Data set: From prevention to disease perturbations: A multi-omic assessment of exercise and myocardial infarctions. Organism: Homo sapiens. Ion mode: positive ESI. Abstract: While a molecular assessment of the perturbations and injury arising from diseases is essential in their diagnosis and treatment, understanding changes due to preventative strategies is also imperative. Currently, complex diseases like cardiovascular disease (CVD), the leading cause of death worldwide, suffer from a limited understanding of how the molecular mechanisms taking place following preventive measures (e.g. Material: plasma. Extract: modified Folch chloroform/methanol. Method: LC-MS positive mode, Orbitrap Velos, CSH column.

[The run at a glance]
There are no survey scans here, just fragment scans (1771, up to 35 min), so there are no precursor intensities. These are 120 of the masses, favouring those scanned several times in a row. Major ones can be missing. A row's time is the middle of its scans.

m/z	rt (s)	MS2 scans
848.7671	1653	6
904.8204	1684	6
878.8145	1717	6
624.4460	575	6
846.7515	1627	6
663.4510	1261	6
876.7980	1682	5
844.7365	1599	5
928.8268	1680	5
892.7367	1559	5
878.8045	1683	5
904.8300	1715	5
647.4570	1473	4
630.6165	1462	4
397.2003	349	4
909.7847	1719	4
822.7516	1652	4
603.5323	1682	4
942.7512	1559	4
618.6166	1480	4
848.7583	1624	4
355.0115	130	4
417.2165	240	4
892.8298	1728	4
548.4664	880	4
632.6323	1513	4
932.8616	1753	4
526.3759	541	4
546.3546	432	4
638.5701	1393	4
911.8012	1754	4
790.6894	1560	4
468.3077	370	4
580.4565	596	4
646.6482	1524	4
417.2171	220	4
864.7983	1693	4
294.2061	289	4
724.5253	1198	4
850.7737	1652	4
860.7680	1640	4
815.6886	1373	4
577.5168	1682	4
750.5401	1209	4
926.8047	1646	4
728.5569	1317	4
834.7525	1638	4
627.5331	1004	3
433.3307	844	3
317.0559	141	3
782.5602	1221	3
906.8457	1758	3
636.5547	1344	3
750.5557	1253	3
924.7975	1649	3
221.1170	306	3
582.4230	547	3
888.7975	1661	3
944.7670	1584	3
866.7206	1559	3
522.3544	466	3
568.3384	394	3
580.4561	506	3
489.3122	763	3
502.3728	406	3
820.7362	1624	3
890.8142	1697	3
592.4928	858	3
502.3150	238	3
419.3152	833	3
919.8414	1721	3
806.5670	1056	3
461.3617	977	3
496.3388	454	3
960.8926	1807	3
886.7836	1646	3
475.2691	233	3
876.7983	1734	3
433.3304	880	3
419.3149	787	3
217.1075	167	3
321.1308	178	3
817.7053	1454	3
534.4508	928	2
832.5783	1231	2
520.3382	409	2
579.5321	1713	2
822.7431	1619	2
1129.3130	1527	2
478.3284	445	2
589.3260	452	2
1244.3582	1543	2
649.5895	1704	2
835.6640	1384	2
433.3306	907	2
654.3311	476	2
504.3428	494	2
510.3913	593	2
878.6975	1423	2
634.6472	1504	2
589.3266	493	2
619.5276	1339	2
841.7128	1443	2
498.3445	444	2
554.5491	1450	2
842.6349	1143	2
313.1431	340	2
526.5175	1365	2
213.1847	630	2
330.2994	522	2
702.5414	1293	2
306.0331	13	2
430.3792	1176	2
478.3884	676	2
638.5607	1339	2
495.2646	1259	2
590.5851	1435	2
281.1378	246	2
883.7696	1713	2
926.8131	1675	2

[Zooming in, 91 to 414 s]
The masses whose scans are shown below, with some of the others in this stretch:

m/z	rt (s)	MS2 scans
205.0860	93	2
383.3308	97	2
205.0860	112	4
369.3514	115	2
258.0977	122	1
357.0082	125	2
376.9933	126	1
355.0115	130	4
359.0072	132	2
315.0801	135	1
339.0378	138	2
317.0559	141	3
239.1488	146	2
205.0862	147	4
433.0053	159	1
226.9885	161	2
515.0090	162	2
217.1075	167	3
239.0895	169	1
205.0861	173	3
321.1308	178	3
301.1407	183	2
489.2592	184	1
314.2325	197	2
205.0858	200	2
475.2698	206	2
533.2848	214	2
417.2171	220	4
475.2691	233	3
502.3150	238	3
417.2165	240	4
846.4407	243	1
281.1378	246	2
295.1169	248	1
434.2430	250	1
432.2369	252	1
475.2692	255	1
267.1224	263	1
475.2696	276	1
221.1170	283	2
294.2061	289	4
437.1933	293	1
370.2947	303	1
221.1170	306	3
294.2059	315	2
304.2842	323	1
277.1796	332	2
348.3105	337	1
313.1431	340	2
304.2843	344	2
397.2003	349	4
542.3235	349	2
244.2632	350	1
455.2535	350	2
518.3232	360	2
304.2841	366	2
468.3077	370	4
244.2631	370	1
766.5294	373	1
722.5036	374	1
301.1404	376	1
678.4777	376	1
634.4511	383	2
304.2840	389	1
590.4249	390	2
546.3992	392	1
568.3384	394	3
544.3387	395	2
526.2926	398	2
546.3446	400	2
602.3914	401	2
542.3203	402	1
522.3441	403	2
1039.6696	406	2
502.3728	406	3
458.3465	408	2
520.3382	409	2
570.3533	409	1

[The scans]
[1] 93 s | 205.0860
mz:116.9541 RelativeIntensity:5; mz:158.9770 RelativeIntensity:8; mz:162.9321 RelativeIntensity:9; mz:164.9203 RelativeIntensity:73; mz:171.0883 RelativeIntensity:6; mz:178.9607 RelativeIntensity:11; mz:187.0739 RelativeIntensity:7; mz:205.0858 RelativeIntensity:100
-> Ion formula probably C12H13O3+. A better scan would help confirm this.

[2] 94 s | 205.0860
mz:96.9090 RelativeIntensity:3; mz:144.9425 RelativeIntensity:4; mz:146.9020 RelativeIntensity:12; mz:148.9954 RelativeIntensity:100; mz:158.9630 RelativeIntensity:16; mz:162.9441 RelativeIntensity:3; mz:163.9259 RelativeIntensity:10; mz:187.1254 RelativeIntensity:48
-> Ion formula probably C12H13O3+. A better scan would help confirm this. Much of the strong signal is not assigned to this ion.

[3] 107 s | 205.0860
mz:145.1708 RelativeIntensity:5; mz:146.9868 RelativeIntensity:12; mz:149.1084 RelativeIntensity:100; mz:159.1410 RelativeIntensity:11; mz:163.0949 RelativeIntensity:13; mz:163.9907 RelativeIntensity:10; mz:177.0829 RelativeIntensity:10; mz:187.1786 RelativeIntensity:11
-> Ion formula probably C12H13O3+. A better scan would help confirm this. Much of the strong signal is not assigned to this ion.

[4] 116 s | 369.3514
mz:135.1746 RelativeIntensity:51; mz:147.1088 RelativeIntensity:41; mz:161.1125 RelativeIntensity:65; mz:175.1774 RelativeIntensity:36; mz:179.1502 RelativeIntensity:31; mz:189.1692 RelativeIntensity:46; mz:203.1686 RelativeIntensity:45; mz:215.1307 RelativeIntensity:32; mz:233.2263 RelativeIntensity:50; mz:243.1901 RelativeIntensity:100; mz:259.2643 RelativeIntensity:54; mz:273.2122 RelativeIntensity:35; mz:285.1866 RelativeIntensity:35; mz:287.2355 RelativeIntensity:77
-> Composition C27H45+; not identified further. A better scan would help confirm this. Much of the strong signal is not assigned to this ion.

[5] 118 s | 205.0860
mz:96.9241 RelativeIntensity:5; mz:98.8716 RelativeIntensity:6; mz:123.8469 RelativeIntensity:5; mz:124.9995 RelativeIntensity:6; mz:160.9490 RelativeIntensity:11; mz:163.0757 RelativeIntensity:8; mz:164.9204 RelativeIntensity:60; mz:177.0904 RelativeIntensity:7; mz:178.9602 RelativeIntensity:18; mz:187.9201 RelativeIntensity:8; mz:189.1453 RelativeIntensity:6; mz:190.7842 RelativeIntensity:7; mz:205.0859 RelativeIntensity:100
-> Losses from the precursor: CO to 177.0904, C2H2O to 163.0757. Ion formula probably C12H13O3+. A better scan would help confirm this.

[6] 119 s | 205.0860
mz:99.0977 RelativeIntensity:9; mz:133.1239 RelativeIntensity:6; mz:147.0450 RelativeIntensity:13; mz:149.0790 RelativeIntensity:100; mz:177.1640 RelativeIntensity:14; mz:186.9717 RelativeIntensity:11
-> Ion formula probably C12H13O3+. A better scan would help confirm this. Much of the strong signal is not assigned to this ion.

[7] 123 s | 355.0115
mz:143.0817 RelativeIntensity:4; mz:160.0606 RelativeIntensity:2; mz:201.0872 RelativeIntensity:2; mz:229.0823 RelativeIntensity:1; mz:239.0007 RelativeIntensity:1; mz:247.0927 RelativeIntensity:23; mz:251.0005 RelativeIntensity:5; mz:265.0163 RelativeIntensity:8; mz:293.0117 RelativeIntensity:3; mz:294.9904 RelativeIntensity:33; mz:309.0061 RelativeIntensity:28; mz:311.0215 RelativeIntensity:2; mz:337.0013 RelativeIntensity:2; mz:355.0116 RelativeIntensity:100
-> Losses from the precursor: CH2O2 to 309.0061, C2H4O2 to 294.9904. Small ions: 143.0817 C6H11N2O2+.

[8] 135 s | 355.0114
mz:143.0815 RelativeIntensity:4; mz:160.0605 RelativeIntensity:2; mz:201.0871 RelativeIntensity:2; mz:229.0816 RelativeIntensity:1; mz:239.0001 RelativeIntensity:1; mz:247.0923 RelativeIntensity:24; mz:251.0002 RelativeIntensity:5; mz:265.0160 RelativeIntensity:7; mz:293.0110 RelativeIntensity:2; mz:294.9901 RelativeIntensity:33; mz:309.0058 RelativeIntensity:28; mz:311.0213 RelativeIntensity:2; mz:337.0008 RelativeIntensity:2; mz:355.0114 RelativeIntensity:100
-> Losses from the precursor: CH2O2 to 309.0058, C2H4O2 to 294.9901. Small ions: 143.0815 C6H11N2O2+.

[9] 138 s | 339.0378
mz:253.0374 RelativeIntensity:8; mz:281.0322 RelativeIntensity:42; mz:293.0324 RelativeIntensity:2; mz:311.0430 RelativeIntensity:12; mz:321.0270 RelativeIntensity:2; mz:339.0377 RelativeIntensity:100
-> Reads as metal adduct ion. Confidence 0.63.

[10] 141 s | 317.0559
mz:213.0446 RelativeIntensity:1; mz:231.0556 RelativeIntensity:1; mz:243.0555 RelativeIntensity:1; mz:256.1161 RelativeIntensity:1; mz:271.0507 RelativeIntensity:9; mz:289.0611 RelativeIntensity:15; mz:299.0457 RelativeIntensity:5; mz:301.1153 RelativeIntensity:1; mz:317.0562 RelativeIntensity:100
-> Losses from the precursor: H2O to 299.0457, CO to 289.0611, CH2O2 to 271.0507. Candidate ion formulas, none certain: C13H14N2NaO4S+ 0.53. The first would be C13H14N2O4S as [M+Na]+.

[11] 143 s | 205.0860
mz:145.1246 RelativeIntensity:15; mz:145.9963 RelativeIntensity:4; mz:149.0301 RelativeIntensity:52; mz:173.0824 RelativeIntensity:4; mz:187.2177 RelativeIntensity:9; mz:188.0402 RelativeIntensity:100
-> Ion formula probably C12H13O3+. A better scan would help confirm this. Much of the strong signal is not assigned to this ion.

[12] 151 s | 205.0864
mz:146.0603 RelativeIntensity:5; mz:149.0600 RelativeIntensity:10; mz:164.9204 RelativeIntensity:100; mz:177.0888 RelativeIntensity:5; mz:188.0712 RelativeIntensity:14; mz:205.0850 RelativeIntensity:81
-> Reads as inorganic or metal-containing ion. A better scan would help confirm this. Confidence 0.78.

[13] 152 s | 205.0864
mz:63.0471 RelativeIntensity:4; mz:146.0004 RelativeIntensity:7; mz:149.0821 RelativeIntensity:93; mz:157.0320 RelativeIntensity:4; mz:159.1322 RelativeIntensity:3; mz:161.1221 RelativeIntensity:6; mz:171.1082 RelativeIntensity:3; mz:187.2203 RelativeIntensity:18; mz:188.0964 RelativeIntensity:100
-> Reads as inorganic or metal-containing ion. A better scan would help confirm this. Confidence 0.71.

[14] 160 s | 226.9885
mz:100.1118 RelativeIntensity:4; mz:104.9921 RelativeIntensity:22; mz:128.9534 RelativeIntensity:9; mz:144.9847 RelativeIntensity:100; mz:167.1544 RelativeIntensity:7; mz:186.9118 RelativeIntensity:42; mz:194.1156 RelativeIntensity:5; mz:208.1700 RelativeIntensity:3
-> Reads as inorganic or metal-containing ion. Confidence 0.80.

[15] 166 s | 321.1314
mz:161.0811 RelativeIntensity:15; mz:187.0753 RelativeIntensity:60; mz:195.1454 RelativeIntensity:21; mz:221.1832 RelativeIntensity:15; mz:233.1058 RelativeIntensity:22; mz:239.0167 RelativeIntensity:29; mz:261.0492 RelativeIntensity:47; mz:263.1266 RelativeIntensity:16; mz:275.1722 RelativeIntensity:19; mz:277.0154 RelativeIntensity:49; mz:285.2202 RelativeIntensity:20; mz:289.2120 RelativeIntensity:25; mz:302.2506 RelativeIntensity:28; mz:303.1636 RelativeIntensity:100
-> Small ions: 161.0811 C7H13O4+.

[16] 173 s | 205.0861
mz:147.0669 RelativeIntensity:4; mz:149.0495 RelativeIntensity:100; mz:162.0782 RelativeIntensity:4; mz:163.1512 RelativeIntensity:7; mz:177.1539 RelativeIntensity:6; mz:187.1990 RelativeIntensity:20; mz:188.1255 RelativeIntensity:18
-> Ion formula probably C12H13O3+. A better scan would help confirm this. Much of the strong signal is not assigned to this ion.

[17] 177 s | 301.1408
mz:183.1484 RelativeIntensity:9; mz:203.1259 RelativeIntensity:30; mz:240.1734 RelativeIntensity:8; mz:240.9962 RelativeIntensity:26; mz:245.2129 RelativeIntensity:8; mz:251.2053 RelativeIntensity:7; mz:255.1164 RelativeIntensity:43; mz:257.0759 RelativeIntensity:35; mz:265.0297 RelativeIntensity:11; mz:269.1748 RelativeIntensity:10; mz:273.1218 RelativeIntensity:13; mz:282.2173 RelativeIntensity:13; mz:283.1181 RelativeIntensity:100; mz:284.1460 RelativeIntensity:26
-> Ion formula probably C16H22NaO4+. This ion alone may not settle the call.

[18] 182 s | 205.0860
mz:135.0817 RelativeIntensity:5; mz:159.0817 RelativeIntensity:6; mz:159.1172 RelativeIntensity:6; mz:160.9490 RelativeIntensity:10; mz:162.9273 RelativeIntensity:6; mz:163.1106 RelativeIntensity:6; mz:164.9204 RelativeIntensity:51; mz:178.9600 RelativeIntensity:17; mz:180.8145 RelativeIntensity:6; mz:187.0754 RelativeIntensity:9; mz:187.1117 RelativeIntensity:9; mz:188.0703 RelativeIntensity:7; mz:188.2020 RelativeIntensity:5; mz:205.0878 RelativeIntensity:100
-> Losses from the precursor: H2O to 187.0754, CH2O2 to 159.0817.

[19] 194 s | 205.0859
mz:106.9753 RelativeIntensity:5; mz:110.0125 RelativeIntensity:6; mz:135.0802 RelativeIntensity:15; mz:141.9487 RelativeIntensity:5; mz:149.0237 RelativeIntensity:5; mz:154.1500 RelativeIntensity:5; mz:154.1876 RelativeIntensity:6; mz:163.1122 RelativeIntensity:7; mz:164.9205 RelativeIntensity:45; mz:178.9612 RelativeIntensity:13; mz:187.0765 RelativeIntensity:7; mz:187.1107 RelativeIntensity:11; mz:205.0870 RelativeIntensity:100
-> Losses from the precursor: H2O to 187.0765, C4H8 to 149.0237. Ion formula probably C12H13O3+. A better scan would help confirm this.

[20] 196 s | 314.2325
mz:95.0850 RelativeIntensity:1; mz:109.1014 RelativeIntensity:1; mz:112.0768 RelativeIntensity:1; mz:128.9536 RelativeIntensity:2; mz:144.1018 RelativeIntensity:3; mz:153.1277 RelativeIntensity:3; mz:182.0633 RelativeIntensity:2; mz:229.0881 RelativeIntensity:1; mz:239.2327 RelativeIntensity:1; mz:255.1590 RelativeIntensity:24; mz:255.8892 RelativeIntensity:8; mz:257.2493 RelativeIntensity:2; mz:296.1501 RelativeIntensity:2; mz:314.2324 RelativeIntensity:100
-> Losses from the precursor: C3H9N to 255.1590. Assigned ions: 255.1590 C14H23O4+, 153.1277 C10H17O+, 144.1018 C7H14NO2+. Ion formula probably C17H32NO4+. Confidence 0.63. Likely class: Fatty Acyls.

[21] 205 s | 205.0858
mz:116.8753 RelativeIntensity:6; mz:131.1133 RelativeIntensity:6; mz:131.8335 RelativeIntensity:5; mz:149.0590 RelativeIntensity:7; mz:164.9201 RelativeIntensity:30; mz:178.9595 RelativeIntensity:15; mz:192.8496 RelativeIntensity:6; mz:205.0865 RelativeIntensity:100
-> Ion formula probably C12H13O3+. A better scan would help confirm this.

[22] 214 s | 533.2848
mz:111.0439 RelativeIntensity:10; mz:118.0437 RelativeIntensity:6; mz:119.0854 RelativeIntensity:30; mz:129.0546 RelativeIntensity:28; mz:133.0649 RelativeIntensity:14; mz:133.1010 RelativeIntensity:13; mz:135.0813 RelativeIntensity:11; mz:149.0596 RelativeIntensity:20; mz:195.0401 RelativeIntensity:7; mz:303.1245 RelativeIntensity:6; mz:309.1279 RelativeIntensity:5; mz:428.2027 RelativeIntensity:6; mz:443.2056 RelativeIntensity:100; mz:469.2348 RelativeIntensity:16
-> Small ions: 133.1010 C10H13+, 129.0546 C6H9O3+, 119.0854 C9H11+, 111.0439 C6H7O2+.

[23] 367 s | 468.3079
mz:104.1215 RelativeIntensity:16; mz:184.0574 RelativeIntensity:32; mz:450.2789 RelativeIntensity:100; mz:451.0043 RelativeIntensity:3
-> Ion formula probably C22H47NO7P+. Much of the strong signal is not assigned to this ion.

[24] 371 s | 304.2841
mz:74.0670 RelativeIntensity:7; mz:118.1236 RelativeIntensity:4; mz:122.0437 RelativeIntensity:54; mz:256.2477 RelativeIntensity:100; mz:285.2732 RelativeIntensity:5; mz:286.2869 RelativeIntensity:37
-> Ion formula probably C17H38NO3+. A better scan would help confirm this. Much of the strong signal is not assigned to this ion.

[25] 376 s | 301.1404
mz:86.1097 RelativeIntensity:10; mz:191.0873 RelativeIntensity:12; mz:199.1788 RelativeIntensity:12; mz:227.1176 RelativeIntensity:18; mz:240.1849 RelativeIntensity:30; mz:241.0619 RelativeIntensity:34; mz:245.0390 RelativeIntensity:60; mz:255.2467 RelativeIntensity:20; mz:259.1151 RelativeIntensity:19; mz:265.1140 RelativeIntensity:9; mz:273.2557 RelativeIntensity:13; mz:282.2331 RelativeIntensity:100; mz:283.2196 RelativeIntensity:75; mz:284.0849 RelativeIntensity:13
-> Composition C16H22NaO4+; not identified further. This ion alone may not settle the call.

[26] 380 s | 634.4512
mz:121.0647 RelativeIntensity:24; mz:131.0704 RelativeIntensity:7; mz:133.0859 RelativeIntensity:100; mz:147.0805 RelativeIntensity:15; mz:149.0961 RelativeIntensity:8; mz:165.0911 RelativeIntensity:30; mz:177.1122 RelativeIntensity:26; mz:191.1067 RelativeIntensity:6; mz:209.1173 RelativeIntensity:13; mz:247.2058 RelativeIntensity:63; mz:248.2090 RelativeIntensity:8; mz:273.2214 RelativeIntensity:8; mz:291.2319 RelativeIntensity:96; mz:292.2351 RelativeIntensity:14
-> [M+NH4]+ of C33H60O10; best candidate, uncertain: Nonoxynol-9, CCCCCCCCCc1ccc(OCCOCCOCCOCCOCCOCCOCCOCCOCCO)cc1. Confidence 0.53. Likely class: Phenol ethers.
Chance of each structure for C33H60O10 [M+NH4]+: Nonoxynol-9, CCCCCCCCCc1ccc(OCCOCCOCCOCCOCCOCCOCCOCCOCCO)cc1, p=53%; CCC(C)CCC(CC)c1ccc(OCCOCCOCCOCCOCCOCCOCCOCCOCCO)cc1, p=7%; CCC(C)CC(C)(CC)c1ccc(OCCOCCOCCOCCOCCOCCOCCOCCOCCO)cc1, p=6%; CCCCCCC(C)(C)c1ccc(OCCOCCOCCOCCOCCOCCOCCOCCOCCO)cc1, p=5%; something else, p=29%

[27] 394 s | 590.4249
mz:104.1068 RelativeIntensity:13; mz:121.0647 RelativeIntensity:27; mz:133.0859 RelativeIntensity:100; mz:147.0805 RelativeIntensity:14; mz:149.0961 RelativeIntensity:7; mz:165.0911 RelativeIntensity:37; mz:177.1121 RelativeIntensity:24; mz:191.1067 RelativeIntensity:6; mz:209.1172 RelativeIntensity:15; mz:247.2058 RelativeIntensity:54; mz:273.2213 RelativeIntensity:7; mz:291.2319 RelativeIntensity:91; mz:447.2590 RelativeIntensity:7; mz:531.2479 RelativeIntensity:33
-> Fragments: 291.2319 C19H31O2+, 247.2058 C17H27O+, 209.1172 C12H17O3+, 165.0911 C10H13O2+, 147.0805 C10H11O+, 121.0647 C8H9O+. Tentatively CCCCCCCCCc1ccc(OCCOCCOCCOCCOCCOCCOCCOCCO)cc1 or a related isomer (C31H56O9, [M+NH4]+). Confidence 0.52. Likely class: Phenol ethers.
Chance of each structure for C31H56O9 [M+NH4]+: CCCCCCCCCc1ccc(OCCOCCOCCOCCOCCOCCOCCOCCO)cc1, p=40%; CCCCCCC(C)(C)c1ccc(OCCOCCOCCOCCOCCOCCOCCOCCO)cc1, p=8%; CCCCC(CCCC)c1ccc(OCCOCCOCCOCCOCCOCCOCCOCCO)cc1, p=4%; CCC(C)CCC(CC)c1ccc(OCCOCCOCCOCCOCCOCCOCCOCCO)cc1, p=4%; something else, p=44%

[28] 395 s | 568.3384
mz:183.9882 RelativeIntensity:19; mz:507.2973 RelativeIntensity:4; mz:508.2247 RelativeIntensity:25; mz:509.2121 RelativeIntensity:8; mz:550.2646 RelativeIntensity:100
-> Ion formula probably C30H51NO7P+. Much of the strong signal is not assigned to this ion.

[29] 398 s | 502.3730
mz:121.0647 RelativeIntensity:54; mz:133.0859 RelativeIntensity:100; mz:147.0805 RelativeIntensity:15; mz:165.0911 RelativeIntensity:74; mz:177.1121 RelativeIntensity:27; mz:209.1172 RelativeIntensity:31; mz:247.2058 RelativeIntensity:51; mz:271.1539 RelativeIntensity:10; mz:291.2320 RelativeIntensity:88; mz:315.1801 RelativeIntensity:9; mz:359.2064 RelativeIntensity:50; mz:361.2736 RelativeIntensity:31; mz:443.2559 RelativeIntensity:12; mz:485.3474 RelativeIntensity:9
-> Tentatively CCCCCCCCCc1ccc(OCCOCCOCCOCCOCCOCCO)cc1 or a related isomer (C27H48O7, [M+NH4]+). Confidence 0.51. Likely class: Benzene and substituted derivatives.
Chance of each structure for C27H48O7 [M+NH4]+: CCCCCCCCCc1ccc(OCCOCCOCCOCCOCCOCCO)cc1, p=37%; CCCCCCC(C)(C)c1ccc(OCCOCCOCCOCCOCCOCCO)cc1, p=29%; CCC(C)CCC(CC)c1ccc(OCCOCCOCCOCCOCCOCCO)cc1, p=4%; something else, p=30%

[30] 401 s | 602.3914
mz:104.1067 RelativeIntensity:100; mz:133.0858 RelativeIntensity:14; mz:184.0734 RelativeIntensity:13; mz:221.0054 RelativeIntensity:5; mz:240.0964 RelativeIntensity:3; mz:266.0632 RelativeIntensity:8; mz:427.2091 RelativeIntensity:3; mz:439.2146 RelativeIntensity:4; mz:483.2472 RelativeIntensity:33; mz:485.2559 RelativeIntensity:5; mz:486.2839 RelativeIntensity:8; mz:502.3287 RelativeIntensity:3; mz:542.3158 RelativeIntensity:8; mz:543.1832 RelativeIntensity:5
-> Small ions: 133.0858 C6H13O3+, 104.1067 C5H14NO+.

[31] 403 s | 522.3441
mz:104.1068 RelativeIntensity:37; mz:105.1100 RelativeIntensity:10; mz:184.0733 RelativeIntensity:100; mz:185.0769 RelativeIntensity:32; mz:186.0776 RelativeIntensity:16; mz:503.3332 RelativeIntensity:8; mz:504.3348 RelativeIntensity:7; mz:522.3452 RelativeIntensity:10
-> A weak lead: LPC 18:2, C26H50NO7P, [M+H]+. The selected precursor is its M+2 isotope peak. Confidence 0.51.

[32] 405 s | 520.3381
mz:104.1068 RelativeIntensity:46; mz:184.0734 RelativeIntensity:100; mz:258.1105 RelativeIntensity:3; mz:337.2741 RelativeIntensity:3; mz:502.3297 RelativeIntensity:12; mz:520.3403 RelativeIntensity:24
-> Peaks explained: 502.3297 C26H49NO6P+, 184.0734 C5H15NO4P+, 104.1068 C5H14NO+. LPC 18:2, C26H50NO7P, [M+H]+; lysophosphatidylcholine by its class-specific fragments.

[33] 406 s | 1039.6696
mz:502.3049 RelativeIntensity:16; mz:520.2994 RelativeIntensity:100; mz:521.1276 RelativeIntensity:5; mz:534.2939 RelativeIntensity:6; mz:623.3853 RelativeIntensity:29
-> Comes out with scan 32, and the two masses fit one molecule, C26H50NO7P, as [M+H]+ there and [2M+H]+ here. That would make the ion C52H101N2O14P2+.

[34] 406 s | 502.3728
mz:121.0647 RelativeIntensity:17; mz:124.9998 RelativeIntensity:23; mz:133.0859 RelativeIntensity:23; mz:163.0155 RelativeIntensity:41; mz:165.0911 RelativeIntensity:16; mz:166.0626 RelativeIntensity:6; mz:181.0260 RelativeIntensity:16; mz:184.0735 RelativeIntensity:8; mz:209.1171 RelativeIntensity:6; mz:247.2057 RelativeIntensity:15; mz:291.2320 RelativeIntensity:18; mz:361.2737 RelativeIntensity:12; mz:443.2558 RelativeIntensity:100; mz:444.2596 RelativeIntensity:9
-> Fragment formulas: 165.0911 C10H13O2+, 121.0647 C8H9O+. Ion formula probably C27H52NO7+.

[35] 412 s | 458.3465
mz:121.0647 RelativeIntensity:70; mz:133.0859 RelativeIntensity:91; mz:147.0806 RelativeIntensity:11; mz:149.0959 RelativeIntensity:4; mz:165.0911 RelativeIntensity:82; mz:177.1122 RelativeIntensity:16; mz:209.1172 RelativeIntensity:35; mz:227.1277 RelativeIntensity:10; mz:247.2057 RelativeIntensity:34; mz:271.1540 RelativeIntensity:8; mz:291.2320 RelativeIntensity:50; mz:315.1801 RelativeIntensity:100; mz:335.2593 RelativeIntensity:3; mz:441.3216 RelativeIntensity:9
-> Likely formula C25H44O6 ([M+NH4]+, ion C25H48NO6+). Confidence 0.97. Likely class: Benzene and substituted derivatives.
Chance of each structure for C25H44O6 [M+NH4]+: CCCCCCC(C)(C)c1ccc(OCCOCCOCCOCCOCCO)cc1, p=28%; CCCCCCCCCc1ccc(OCCOCCOCCOCCOCCO)cc1, p=14%; something else, p=58%

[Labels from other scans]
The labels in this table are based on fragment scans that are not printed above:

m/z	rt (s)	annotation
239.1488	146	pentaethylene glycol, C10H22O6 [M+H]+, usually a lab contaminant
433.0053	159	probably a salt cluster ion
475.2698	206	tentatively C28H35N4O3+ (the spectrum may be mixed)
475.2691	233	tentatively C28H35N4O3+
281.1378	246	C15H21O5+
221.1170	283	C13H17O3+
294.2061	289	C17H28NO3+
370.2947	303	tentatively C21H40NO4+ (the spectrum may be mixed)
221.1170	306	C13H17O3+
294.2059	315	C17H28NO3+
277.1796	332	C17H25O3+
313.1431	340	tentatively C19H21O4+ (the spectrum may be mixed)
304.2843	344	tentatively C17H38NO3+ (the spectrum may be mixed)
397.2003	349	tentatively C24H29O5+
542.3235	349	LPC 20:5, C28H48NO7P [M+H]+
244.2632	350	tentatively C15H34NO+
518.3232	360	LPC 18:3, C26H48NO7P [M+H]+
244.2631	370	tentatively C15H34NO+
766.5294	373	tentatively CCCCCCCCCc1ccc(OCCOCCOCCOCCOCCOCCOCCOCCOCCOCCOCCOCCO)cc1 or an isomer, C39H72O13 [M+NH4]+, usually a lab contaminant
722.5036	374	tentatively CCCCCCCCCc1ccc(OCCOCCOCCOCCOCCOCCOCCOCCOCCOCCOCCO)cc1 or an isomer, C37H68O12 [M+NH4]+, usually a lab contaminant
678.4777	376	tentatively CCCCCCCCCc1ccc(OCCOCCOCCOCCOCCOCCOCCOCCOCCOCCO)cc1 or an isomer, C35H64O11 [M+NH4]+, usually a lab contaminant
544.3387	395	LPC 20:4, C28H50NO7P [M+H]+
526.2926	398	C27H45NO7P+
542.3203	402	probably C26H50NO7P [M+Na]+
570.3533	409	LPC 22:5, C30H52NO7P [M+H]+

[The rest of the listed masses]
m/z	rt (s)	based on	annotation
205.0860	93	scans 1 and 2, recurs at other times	tentatively C12H13O3+ (perhaps background, or a peak's tail)
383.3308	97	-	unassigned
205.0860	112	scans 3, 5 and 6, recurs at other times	tentatively C12H13O3+ (the spectrum may be mixed) (perhaps background, or a peak's tail)
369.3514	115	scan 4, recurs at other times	probably C27H45+ (the spectrum may be mixed) (perhaps background, or a peak's tail)
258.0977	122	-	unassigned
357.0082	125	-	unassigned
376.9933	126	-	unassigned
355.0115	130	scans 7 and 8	unassigned
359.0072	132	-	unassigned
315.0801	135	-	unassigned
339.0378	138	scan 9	probably a metal adduct ion
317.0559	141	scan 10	unassigned
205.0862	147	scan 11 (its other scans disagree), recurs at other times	tentatively C12H13O3+ (the spectrum may be mixed) (perhaps background, or a peak's tail)
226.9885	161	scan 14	probably an inorganic or metal-containing ion
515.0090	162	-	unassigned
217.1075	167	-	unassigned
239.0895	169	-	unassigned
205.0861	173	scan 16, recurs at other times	tentatively C12H13O3+ (the spectrum may be mixed) (perhaps background, or a peak's tail)
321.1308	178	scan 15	unassigned
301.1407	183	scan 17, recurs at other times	tentatively C16H22NaO4+ (perhaps background, or a peak's tail)
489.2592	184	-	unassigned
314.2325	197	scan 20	tentatively C17H32NO4+
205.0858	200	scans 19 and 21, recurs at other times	tentatively C12H13O3+ (perhaps background, or a peak's tail)
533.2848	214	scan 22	unassigned
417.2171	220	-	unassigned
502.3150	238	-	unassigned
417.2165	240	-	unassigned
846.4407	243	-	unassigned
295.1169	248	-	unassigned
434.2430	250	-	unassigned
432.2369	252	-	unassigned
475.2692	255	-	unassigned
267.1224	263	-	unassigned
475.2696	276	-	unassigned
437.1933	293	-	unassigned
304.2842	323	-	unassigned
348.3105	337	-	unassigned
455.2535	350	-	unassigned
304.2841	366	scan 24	tentatively C17H38NO3+ (the spectrum may be mixed)
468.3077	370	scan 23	tentatively C22H47NO7P+ (the spectrum may be mixed)
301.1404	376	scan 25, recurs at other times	probably C16H22NaO4+ (perhaps background, or a peak's tail)
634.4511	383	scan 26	tentatively Nonoxynol-9, C33H60O10 [M+NH4]+, usually a lab contaminant
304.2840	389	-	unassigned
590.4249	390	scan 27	tentatively CCCCCCCCCc1ccc(OCCOCCOCCOCCOCCOCCOCCOCCO)cc1 or an isomer, C31H56O9 [M+NH4]+, usually a lab contaminant
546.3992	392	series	probably a PEG-type polymer or detergent, in a series with steps of C2H4O
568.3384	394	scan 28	tentatively C30H51NO7P+ (the spectrum may be mixed)
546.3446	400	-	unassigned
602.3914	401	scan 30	unassigned
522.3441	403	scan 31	perhaps an isotope peak of C26H51NO7P+
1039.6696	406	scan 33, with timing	probably [2M+H]+ of the molecule that gives 520.3382 (LPC 18:2)
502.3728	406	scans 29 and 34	tentatively CCCCCCCCCc1ccc(OCCOCCOCCOCCOCCOCCO)cc1 or an isomer, C27H48O7 [M+NH4]+, usually a lab contaminant
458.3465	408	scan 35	probably C25H44O6 [M+NH4]+, in a PEG-type series, so probably a contaminant
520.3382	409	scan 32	LPC 18:2, C26H50NO7P [M+H]+

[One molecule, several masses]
- At 409 s, 2 masses probably come from one molecule, LPC 18:2 (C26H50NO7P): 520.3382 [M+H]+ and 1039.6696 [2M+H]+.